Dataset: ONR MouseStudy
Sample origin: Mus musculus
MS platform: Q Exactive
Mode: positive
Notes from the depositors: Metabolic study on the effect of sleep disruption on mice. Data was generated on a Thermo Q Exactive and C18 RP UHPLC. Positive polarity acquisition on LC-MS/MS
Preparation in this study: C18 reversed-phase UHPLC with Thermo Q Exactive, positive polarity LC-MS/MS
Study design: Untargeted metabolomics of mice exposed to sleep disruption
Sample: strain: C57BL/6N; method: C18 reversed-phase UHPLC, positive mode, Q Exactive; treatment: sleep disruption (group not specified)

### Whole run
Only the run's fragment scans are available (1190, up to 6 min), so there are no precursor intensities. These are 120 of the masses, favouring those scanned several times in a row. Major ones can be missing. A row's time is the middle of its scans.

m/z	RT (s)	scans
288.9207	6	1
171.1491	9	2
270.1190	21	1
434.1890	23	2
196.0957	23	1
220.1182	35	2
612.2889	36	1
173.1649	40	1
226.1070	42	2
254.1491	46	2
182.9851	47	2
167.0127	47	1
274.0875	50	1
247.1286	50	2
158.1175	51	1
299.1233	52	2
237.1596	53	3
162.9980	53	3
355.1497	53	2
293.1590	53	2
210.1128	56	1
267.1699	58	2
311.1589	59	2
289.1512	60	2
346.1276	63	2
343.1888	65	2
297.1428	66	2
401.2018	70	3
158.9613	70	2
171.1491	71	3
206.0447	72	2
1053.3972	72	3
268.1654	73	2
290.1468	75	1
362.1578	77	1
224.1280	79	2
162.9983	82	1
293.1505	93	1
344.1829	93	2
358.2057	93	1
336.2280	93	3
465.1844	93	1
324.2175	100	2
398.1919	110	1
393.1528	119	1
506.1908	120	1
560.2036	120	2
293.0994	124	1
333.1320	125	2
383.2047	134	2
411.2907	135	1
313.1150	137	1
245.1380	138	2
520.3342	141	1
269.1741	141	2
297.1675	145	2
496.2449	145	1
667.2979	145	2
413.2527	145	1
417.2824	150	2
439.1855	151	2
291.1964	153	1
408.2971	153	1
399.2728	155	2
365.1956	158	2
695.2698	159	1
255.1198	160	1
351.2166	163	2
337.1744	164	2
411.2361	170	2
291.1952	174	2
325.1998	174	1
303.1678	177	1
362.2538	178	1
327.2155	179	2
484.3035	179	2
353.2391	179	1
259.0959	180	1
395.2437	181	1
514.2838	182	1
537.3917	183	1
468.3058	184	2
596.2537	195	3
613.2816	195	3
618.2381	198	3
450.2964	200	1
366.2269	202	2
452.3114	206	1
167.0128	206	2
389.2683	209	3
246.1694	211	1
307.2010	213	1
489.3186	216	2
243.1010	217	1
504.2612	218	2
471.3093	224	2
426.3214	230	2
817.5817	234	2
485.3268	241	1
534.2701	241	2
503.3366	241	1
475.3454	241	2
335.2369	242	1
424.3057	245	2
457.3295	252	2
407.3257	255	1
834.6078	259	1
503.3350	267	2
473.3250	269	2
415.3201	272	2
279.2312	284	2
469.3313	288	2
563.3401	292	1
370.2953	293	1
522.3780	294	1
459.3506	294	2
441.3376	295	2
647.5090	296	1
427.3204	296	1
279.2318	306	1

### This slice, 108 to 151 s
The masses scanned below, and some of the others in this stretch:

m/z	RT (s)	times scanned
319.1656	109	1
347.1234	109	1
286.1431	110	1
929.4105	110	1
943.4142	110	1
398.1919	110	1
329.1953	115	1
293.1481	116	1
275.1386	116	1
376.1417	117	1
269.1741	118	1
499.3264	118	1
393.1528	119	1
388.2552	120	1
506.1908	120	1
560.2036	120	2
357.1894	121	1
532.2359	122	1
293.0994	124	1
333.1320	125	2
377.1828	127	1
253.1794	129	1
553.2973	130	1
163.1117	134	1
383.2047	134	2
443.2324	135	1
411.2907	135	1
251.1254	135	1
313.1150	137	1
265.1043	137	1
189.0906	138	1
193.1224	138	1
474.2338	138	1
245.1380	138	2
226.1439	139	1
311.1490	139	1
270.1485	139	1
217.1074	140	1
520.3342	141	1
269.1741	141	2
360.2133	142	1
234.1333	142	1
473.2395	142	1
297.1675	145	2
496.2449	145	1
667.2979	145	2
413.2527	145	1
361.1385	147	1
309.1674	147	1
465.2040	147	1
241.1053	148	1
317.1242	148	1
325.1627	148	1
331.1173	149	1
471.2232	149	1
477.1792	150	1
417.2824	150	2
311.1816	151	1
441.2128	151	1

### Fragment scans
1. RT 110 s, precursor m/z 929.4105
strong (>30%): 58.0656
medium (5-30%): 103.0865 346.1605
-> Small ions: 103.0865 C4H11N2O+, 58.0656 C3H8N+.

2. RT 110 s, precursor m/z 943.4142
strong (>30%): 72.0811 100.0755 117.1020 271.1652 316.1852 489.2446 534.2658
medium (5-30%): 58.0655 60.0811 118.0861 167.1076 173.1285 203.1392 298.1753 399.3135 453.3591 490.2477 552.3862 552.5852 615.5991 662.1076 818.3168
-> Small ions: 167.1076 C10H15O2+, 118.0861 C5H12NO2+, 117.1020 C5H13N2O+, 72.0811 C4H10N+, 60.0811 C3H10N+, 58.0655 C3H8N+.

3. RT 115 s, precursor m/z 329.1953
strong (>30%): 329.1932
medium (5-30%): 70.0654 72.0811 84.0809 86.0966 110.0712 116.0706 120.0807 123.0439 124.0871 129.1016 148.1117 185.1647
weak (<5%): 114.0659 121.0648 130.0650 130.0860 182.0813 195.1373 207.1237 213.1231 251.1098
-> Small ions: 148.1117 C10H14N+, 130.0650 C9H8N+, 120.0807 C8H10N+, 116.0706 C5H10NO2+, 86.0966 C5H12N+, 84.0809 C5H10N+, 72.0811 C4H10N+, 70.0654 C4H8N+. Commonly read as 120.0807 (phenylalanine immonium), 86.0966 (leucine or isoleucine immonium), 84.0809 (lysine or pipecolate immonium), though other structures fit.

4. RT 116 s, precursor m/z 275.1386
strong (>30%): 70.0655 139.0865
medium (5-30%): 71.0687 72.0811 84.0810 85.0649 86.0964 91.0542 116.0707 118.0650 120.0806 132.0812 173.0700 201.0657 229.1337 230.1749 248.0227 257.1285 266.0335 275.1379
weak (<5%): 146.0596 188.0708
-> Ion formula C15H19N2O3+; adduct and structure open.
Peak assignments: 275.1379 = precursor | 257.1285 = C15H17N2O2+ (H2O lost) | 229.1337 = C14H17N2O+ (CH2O2 lost) | 201.0657 = C11H9N2O2+ (C4H10O lost) | 188.0708 = C11H10NO2+ (C4H9NO lost) | 173.0700 = C10H9N2O+ | 146.0596 = C9H8NO+ | 139.0865 = C7H11N2O+ | 132.0812 = C9H10N+ | 120.0806 = C8H10N+ | 118.0650 = C8H8N+ | 116.0707 = C5H10NO2+ | 91.0542 = C7H7+ | 86.0964 = C5H12N+ | 85.0649 = C5H9O+ | 84.0810 = C5H10N+ | 72.0811 = C4H10N+ | 70.0655 = C4H8N+

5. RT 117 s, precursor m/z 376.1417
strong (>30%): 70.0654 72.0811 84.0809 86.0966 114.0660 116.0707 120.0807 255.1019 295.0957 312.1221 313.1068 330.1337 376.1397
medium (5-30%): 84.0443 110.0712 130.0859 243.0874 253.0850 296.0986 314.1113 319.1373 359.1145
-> Ion formula C19H22NO7+; adduct and structure open.
Peak assignments: 376.1397 = precursor | 359.1145 = C19H19O7+ (NH3 lost) | 330.1337 = C18H20NO5+ (CH2O2 lost) | 313.1068 = C18H17O5+ (CH5NO2 lost) | 312.1221 = C18H18NO4+ (CH2O2 + H2O lost) | 295.0957 = C18H15O4+ | 255.1019 = C16H15O3+ | 253.0850 = C16H13O3+ | 243.0874 = C11H15O6+ | 130.0859 = C6H12NO2+ | 120.0807 = C8H10N+ | 116.0707 = C5H10NO2+ | 86.0966 = C5H12N+ | 84.0809 = C5H10N+ | 84.0443 = C4H6NO+ | 72.0811 = C4H10N+ | 70.0654 = C4H8N+

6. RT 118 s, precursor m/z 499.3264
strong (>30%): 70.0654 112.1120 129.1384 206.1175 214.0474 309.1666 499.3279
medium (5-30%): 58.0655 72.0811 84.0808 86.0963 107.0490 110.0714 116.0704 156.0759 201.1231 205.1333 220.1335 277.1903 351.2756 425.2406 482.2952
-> Ion C28H43N4O4+, likely [M+H]+ of C28H42N4O4; structure open. Likely class: Phenols.
Peak assignments: 499.3279 = precursor | 425.2406 = C25H33N2O4+ (C3H10N2 lost) | 351.2756 = C19H35N4O2+ | 309.1666 = C15H23N3O4+• | 277.1903 = C16H25N2O2+ | 220.1335 = C13H18NO2+ | 214.0474 = C10H6N4O2+• | 206.1175 = C12H16NO2+ | 205.1333 = C12H17N2O+ | 201.1231 = C9H17N2O3+ | 156.0759 = C6H10N3O2+ | 129.1384 = C7H17N2+ | 116.0704 = C5H10NO2+ | 112.1120 = C7H14N+ | 110.0714 = C5H8N3+ | 107.0490 = C7H7O+ | 86.0963 = C5H12N+ | 84.0808 = C5H10N+ | 72.0811 = C4H10N+ | 70.0654 = C4H8N+ | 58.0655 = C3H8N+
Possible structures for C28H42N4O4 [M+H]+ (probability): O=C(CCc1ccccc1O)NCCCNCCCCNCCCNC(=O)CCc1ccccc1O (0.21) | NCCCNCCCCN(CCCNC(=O)CCc1ccc(O)cc1)C(=O)CCc1ccc(O)cc1 (in silico) (0.03) | something else (0.76)

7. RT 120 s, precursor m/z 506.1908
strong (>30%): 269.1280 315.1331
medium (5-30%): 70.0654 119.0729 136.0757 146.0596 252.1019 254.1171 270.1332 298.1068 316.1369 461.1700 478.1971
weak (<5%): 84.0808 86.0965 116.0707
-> Ion C27H28N3O7+, likely [M+H]+ of C27H27N3O7; structure open. Likely class: Carboxylic acids and derivatives.
Peak assignments: 478.1971 = C26H28N3O6+ (CO lost) | 461.1700 = C26H25N2O6+ (CH3NO lost) | 315.1331 = C17H19N2O4+ | 298.1068 = C17H16NO4+ | 269.1280 = C16H17N2O2+ | 254.1171 = C16H16NO2+ | 252.1019 = C16H14NO2+ | 146.0596 = C9H8NO+ | 136.0757 = C8H10NO+ | 119.0729 = C8H9N+• | 116.0707 = C5H10NO2+ | 86.0965 = C5H12N+ | 84.0808 = C5H10N+ | 70.0654 = C4H8N+
Possible structures for C27H27N3O7 [M+H]+ (probability): NC1Cc2ccc(O)c(c2)Oc2ccc(cc2)CC(C(=O)O)NC(=O)C(Cc2ccc(O)cc2)NC1=O (in silico) (0.14) | NC1Cc2ccc(cc2)Oc2cc(ccc2O)CC(C(=O)O)N=C(O)C(Cc2ccc(O)cc2)N=C1O (in silico) (0.03) | something else (0.83)

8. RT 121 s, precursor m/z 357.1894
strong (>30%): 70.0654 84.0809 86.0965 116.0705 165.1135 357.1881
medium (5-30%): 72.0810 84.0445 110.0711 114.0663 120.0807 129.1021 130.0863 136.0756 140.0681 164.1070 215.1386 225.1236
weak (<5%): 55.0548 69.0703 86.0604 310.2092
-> Small ions: 120.0807 C8H10N+, 116.0705 C5H10NO2+, 86.0965 C5H12N+, 84.0809 C5H10N+, 84.0445 C4H6NO+, 72.0810 C4H10N+, 70.0654 C4H8N+. Commonly read as 120.0807 (phenylalanine immonium), 86.0965 (leucine or isoleucine immonium), 84.0809 (lysine or pipecolate immonium), though other structures fit.

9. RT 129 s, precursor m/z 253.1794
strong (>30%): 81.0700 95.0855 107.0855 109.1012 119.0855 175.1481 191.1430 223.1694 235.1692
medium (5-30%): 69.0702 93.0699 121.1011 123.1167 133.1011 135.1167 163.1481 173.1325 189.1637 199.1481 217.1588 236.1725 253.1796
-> Level 3: related to the [M+H-H2O]+ ion of 5-hydroxyculmorin, CC1(C)C(O)CCC2(C)C3C(O)CC2(C)C(O)C31, with +O (+15.9949 Da). Ion formula C15H25O3+. Treat the relationship as a lead only.
Peak assignments: 253.1796 = precursor | 235.1692 = C15H23O2+ (H2O lost) | 217.1588 = C15H21O+ (2 H2O lost) | 191.1430 = C13H19O+ (C2H6O2 lost) | 175.1481 = C13H19+ (C2H6O3 lost) | 173.1325 = C13H17+ | 135.1167 = C10H15+ | 133.1011 = C10H13+ | 123.1167 = C9H15+ | 121.1011 = C9H13+ | 119.0855 = C9H11+ | 109.1012 = C8H13+ | 107.0855 = C8H11+ | 95.0855 = C7H11+ | 93.0699 = C7H9+ | 81.0700 = C6H9+ | 69.0702 = C5H9+

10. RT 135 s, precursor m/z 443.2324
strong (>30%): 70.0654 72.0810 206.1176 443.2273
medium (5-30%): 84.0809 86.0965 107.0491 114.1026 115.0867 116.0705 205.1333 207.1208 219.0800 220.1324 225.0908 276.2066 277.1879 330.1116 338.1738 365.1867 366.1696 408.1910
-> Small ions: 116.0705 C5H10NO2+, 115.0867 C5H11N2O+, 86.0965 C5H12N+, 84.0809 C5H10N+, 72.0810 C4H10N+, 70.0654 C4H8N+. Commonly read as 86.0965 (leucine or isoleucine immonium), 70.0654 (proline immonium), though other structures fit.

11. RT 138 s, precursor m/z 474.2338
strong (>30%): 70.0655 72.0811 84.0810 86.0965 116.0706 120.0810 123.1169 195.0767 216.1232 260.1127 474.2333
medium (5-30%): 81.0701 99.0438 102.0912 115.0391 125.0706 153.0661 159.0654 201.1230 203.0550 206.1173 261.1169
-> Small ions: 123.1169 C9H15+, 120.0810 C8H10N+, 116.0706 C5H10NO2+, 115.0391 C5H7O3+, 86.0965 C5H12N+, 84.0810 C5H10N+, 81.0701 C6H9+, 72.0811 C4H10N+, 70.0655 C4H8N+. Commonly read as 120.0810 (phenylalanine immonium), 86.0965 (leucine or isoleucine immonium), 84.0810 (lysine or pipecolate immonium), though other structures fit.

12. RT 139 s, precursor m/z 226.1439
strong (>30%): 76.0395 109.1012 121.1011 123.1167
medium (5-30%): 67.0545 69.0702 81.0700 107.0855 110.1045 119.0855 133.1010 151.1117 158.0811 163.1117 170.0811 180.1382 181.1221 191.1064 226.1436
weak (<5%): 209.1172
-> Ion formula C12H20NO3+; adduct and structure open. Likely class: Carboxylic acids and derivatives.
Peak assignments: 226.1436 = precursor | 209.1172 = C12H17O3+ (NH3 lost) | 191.1064 = C12H15O2+ (H2O + NH3 lost) | 181.1221 = C11H17O2+ (CH3NO lost) | 180.1382 = C11H18NO+ (CH2O2 lost) | 170.0811 = C8H12NO3+ (C4H8 lost) | 163.1117 = C11H15O+ (CH5NO2 lost) | 158.0811 = C7H12NO3+ (C5H8 lost) | 151.1117 = C10H15O+ (C2H5NO2 lost) | 133.1010 = C10H13+ (C2H7NO3 lost) | 123.1167 = C9H15+ | 121.1011 = C9H13+ | 119.0855 = C9H11+ | 109.1012 = C8H13+ | 107.0855 = C8H11+ | 81.0700 = C6H9+ | 76.0395 = C2H6NO2+ | 69.0702 = C5H9+ | 67.0545 = C5H7+
Possible structures for C12H19NO3 [M+H]+ (probability): 2-(3,7-dimethylocta-2,6-dienoylamino)acetic acid, CC(C)=CCCC(C)=CC(=O)NCC(=O)O (in silico) (0.12) | (2-amino-2-oxoethyl) 3,7-dimethylocta-2,6-dienoate, CC(C)=CCCC(C)=CC(=O)OCC(N)=O (0.03) | 2-(2-aminoacetyl)-3,7-dimethylocta-2,6-dienoic acid, CC(C)=CCCC(C)=C(C(=O)O)C(=O)CN (0.03) | something else (0.82)

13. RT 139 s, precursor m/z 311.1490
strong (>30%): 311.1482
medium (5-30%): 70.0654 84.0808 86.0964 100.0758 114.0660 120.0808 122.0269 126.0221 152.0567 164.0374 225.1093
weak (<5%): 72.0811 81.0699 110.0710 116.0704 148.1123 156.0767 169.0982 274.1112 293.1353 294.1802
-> Small ions: 148.1123 C10H14N+, 120.0808 C8H10N+, 116.0704 C5H10NO2+, 86.0964 C5H12N+, 84.0808 C5H10N+, 81.0699 C6H9+, 72.0811 C4H10N+, 70.0654 C4H8N+. Commonly read as 120.0808 (phenylalanine immonium), 86.0964 (leucine or isoleucine immonium), 84.0808 (lysine or pipecolate immonium), though other structures fit.

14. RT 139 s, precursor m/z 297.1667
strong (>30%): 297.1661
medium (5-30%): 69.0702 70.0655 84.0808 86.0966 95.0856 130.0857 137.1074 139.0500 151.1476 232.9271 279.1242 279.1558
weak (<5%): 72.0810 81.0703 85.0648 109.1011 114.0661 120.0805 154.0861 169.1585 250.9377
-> Losses from the precursor: H2O to 279.1558. Ranked ion formulas (unconfirmed): C12H21N6O3+, score 0.77. The first would be C12H20N6O3 as [M+H]+. If C12H21N6O3+: fragment formulas: 279.1558 C12H19N6O2+, 154.0861 C8H12NO2+, 139.0500 C6H7N2O2+, 137.1074 C8H13N2+, 130.0857 C6H12NO2+, 120.0805 C8H10N+, 114.0661 C4H8N3O+, 109.1011 C8H13+, 95.0856 C7H11+, 86.0966 C5H12N+, 85.0648 C5H9O+, 84.0808 C5H10N+, 81.0703 C6H9+, 72.0810 C4H10N+, 70.0655 C4H8N+, 69.0702 C5H9+.

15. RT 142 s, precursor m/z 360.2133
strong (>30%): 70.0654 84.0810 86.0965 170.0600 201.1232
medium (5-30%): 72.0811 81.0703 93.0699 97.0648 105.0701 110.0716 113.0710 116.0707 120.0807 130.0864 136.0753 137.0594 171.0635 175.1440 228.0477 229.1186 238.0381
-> Tentatively Leu-Asp-Ile, CCC(C)C(NC(=O)C(CC(=O)O)NC(=O)C(N)CC(C)C)C(=O)O or a related isomer (C16H29N3O6, [M+H]+).
Peak assignments: 229.1186 = C10H17N2O4+ | 201.1232 = C9H17N2O3+ | 175.1440 = C8H19N2O2+ | 170.0600 = C11H8NO+ | 137.0594 = C8H9O2+ | 136.0753 = C8H10NO+ | 130.0864 = C6H12NO2+ | 120.0807 = C8H10N+ | 116.0707 = C5H10NO2+ | 113.0710 = C5H9N2O+ | 110.0716 = C5H8N3+ | 105.0701 = C8H9+ | 97.0648 = C6H9O+ | 93.0699 = C7H9+ | 86.0965 = C5H12N+ | 84.0810 = C5H10N+ | 81.0703 = C6H9+ | 72.0811 = C4H10N+ | 70.0654 = C4H8N+

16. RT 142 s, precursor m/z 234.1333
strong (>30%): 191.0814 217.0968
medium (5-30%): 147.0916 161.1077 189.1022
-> Best ion formula, uncertain: C10H20NO5+. A better scan would help confirm this. Much of the strong signal is not assigned to this ion.

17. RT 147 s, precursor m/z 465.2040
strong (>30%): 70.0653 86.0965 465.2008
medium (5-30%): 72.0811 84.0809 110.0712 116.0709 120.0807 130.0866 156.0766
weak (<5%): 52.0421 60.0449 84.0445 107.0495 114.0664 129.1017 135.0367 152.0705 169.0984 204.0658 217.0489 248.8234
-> Small ions: 130.0866 C6H12NO2+, 120.0807 C8H10N+, 116.0709 C5H10NO2+, 107.0495 C7H7O+, 86.0965 C5H12N+, 84.0809 C5H10N+, 84.0445 C4H6NO+, 72.0811 C4H10N+, 70.0653 C4H8N+, 60.0449 C2H6NO+. Commonly read as 120.0807 (phenylalanine immonium), 86.0965 (leucine or isoleucine immonium), 84.0809 (lysine or pipecolate immonium), though other structures fit.

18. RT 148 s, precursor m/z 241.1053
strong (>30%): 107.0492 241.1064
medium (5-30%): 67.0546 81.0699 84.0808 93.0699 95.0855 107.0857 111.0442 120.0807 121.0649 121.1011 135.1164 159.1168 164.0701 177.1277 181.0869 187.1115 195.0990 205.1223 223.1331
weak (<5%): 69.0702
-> Losses from the precursor: CH2O2 to 195.0990. Small ions: 135.1164 C10H15+, 121.1011 C9H13+, 120.0807 C8H10N+, 107.0857 C8H11+, 95.0855 C7H11+, 93.0699 C7H9+, 84.0808 C5H10N+, 81.0699 C6H9+, 69.0702 C5H9+, 67.0546 C5H7+. Commonly read as 120.0807 (phenylalanine immonium), 84.0808 (lysine or pipecolate immonium), though other structures fit.

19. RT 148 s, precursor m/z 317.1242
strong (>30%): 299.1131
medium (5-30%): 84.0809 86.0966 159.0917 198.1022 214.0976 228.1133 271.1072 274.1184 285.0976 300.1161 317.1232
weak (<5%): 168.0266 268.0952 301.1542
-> Ion C15H17N4O4+, likely [M+H]+ of C15H16N4O4; structure open. Likely class: Pteridines and derivatives. A better scan would help confirm this.
Peak assignments: 317.1232 = precursor | 299.1131 = C15H15N4O3+ (H2O lost) | 285.0976 = C14H13N4O3+ (CH4O lost) | 274.1184 = C14H16N3O3+ (HNCO lost) | 228.1133 = C13H14N3O+ (C2H3NO3 lost) | 214.0976 = C12H12N3O+ | 198.1022 = C12H12N3+ | 159.0917 = C10H11N2+ | 86.0966 = C5H12N+ | 84.0809 = C5H10N+

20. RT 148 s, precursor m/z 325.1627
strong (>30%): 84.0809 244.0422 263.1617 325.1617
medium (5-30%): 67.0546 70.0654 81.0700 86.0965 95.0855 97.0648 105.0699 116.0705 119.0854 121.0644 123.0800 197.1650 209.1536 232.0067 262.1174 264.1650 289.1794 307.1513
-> Losses from the precursor: H2O to 307.1513. Small ions: 119.0854 C9H11+, 116.0705 C5H10NO2+, 105.0699 C8H9+, 95.0855 C7H11+, 86.0965 C5H12N+, 84.0809 C5H10N+, 81.0700 C6H9+, 70.0654 C4H8N+, 67.0546 C5H7+. Commonly read as 86.0965 (leucine or isoleucine immonium), 84.0809 (lysine or pipecolate immonium), 70.0654 (proline immonium), though other structures fit.

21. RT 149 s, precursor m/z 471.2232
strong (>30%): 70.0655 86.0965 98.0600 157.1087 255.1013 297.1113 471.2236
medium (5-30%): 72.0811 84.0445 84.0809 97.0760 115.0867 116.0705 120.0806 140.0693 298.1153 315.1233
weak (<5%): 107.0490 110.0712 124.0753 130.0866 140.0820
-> Small ions: 130.0866 C6H12NO2+, 120.0806 C8H10N+, 116.0705 C5H10NO2+, 115.0867 C5H11N2O+, 97.0760 C5H9N2+, 86.0965 C5H12N+, 84.0809 C5H10N+, 84.0445 C4H6NO+, 72.0811 C4H10N+, 70.0655 C4H8N+. Commonly read as 120.0806 (phenylalanine immonium), 86.0965 (leucine or isoleucine immonium), 84.0809 (lysine or pipecolate immonium), though other structures fit.

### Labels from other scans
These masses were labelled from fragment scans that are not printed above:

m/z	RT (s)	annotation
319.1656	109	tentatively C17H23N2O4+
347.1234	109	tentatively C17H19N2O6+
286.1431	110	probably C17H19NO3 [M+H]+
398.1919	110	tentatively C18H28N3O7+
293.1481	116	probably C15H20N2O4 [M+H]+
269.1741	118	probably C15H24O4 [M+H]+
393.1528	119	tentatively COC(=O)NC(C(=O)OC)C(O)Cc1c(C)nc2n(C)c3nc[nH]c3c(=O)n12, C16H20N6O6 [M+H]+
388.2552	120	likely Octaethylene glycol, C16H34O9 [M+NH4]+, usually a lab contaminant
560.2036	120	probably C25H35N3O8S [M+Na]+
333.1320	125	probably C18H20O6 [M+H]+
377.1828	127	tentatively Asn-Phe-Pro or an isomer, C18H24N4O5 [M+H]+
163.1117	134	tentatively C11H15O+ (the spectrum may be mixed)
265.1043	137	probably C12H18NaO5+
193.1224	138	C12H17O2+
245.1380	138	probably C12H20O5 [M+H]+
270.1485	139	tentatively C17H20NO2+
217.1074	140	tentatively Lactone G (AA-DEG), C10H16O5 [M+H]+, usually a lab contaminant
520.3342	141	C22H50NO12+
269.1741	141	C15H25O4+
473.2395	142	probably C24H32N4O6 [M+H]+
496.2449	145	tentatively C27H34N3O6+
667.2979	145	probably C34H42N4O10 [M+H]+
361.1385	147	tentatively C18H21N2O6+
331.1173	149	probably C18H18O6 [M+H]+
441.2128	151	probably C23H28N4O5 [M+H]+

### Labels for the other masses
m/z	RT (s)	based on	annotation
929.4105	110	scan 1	unknown
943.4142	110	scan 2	unknown
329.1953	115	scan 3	unknown
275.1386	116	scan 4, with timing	probably [M+H-H2O]+ of the molecule that gives 293.1481 (C15H20N2O4)
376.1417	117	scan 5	C19H22NO7+
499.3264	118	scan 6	probably C28H42N4O4 [M+H]+
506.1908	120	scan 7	probably C27H27N3O7 [M+H]+
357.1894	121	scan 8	unknown
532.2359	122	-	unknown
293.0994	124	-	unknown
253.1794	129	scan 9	C15H25O3+
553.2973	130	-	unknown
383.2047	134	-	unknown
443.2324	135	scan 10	unknown
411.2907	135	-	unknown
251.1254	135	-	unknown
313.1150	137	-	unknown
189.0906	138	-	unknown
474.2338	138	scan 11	unknown
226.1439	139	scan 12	C12H20NO3+
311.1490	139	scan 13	unknown
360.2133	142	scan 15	tentatively Leu-Asp-Ile or an isomer, C16H29N3O6 [M+H]+
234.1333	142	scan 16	tentatively C10H20NO5+ (the spectrum may be mixed)
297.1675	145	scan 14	unknown
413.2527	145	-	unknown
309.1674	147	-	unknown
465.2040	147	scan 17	unknown
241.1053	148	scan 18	unknown
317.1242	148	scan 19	probably C15H16N4O4 [M+H]+
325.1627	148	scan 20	unknown
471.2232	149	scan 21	unknown
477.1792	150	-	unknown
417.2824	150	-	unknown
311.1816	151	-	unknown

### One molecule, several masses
- At 116 s, 2 masses probably come from one molecule, C15H20N2O4: 293.1481 [M+H]+ and 275.1386 [M+H-H2O]+.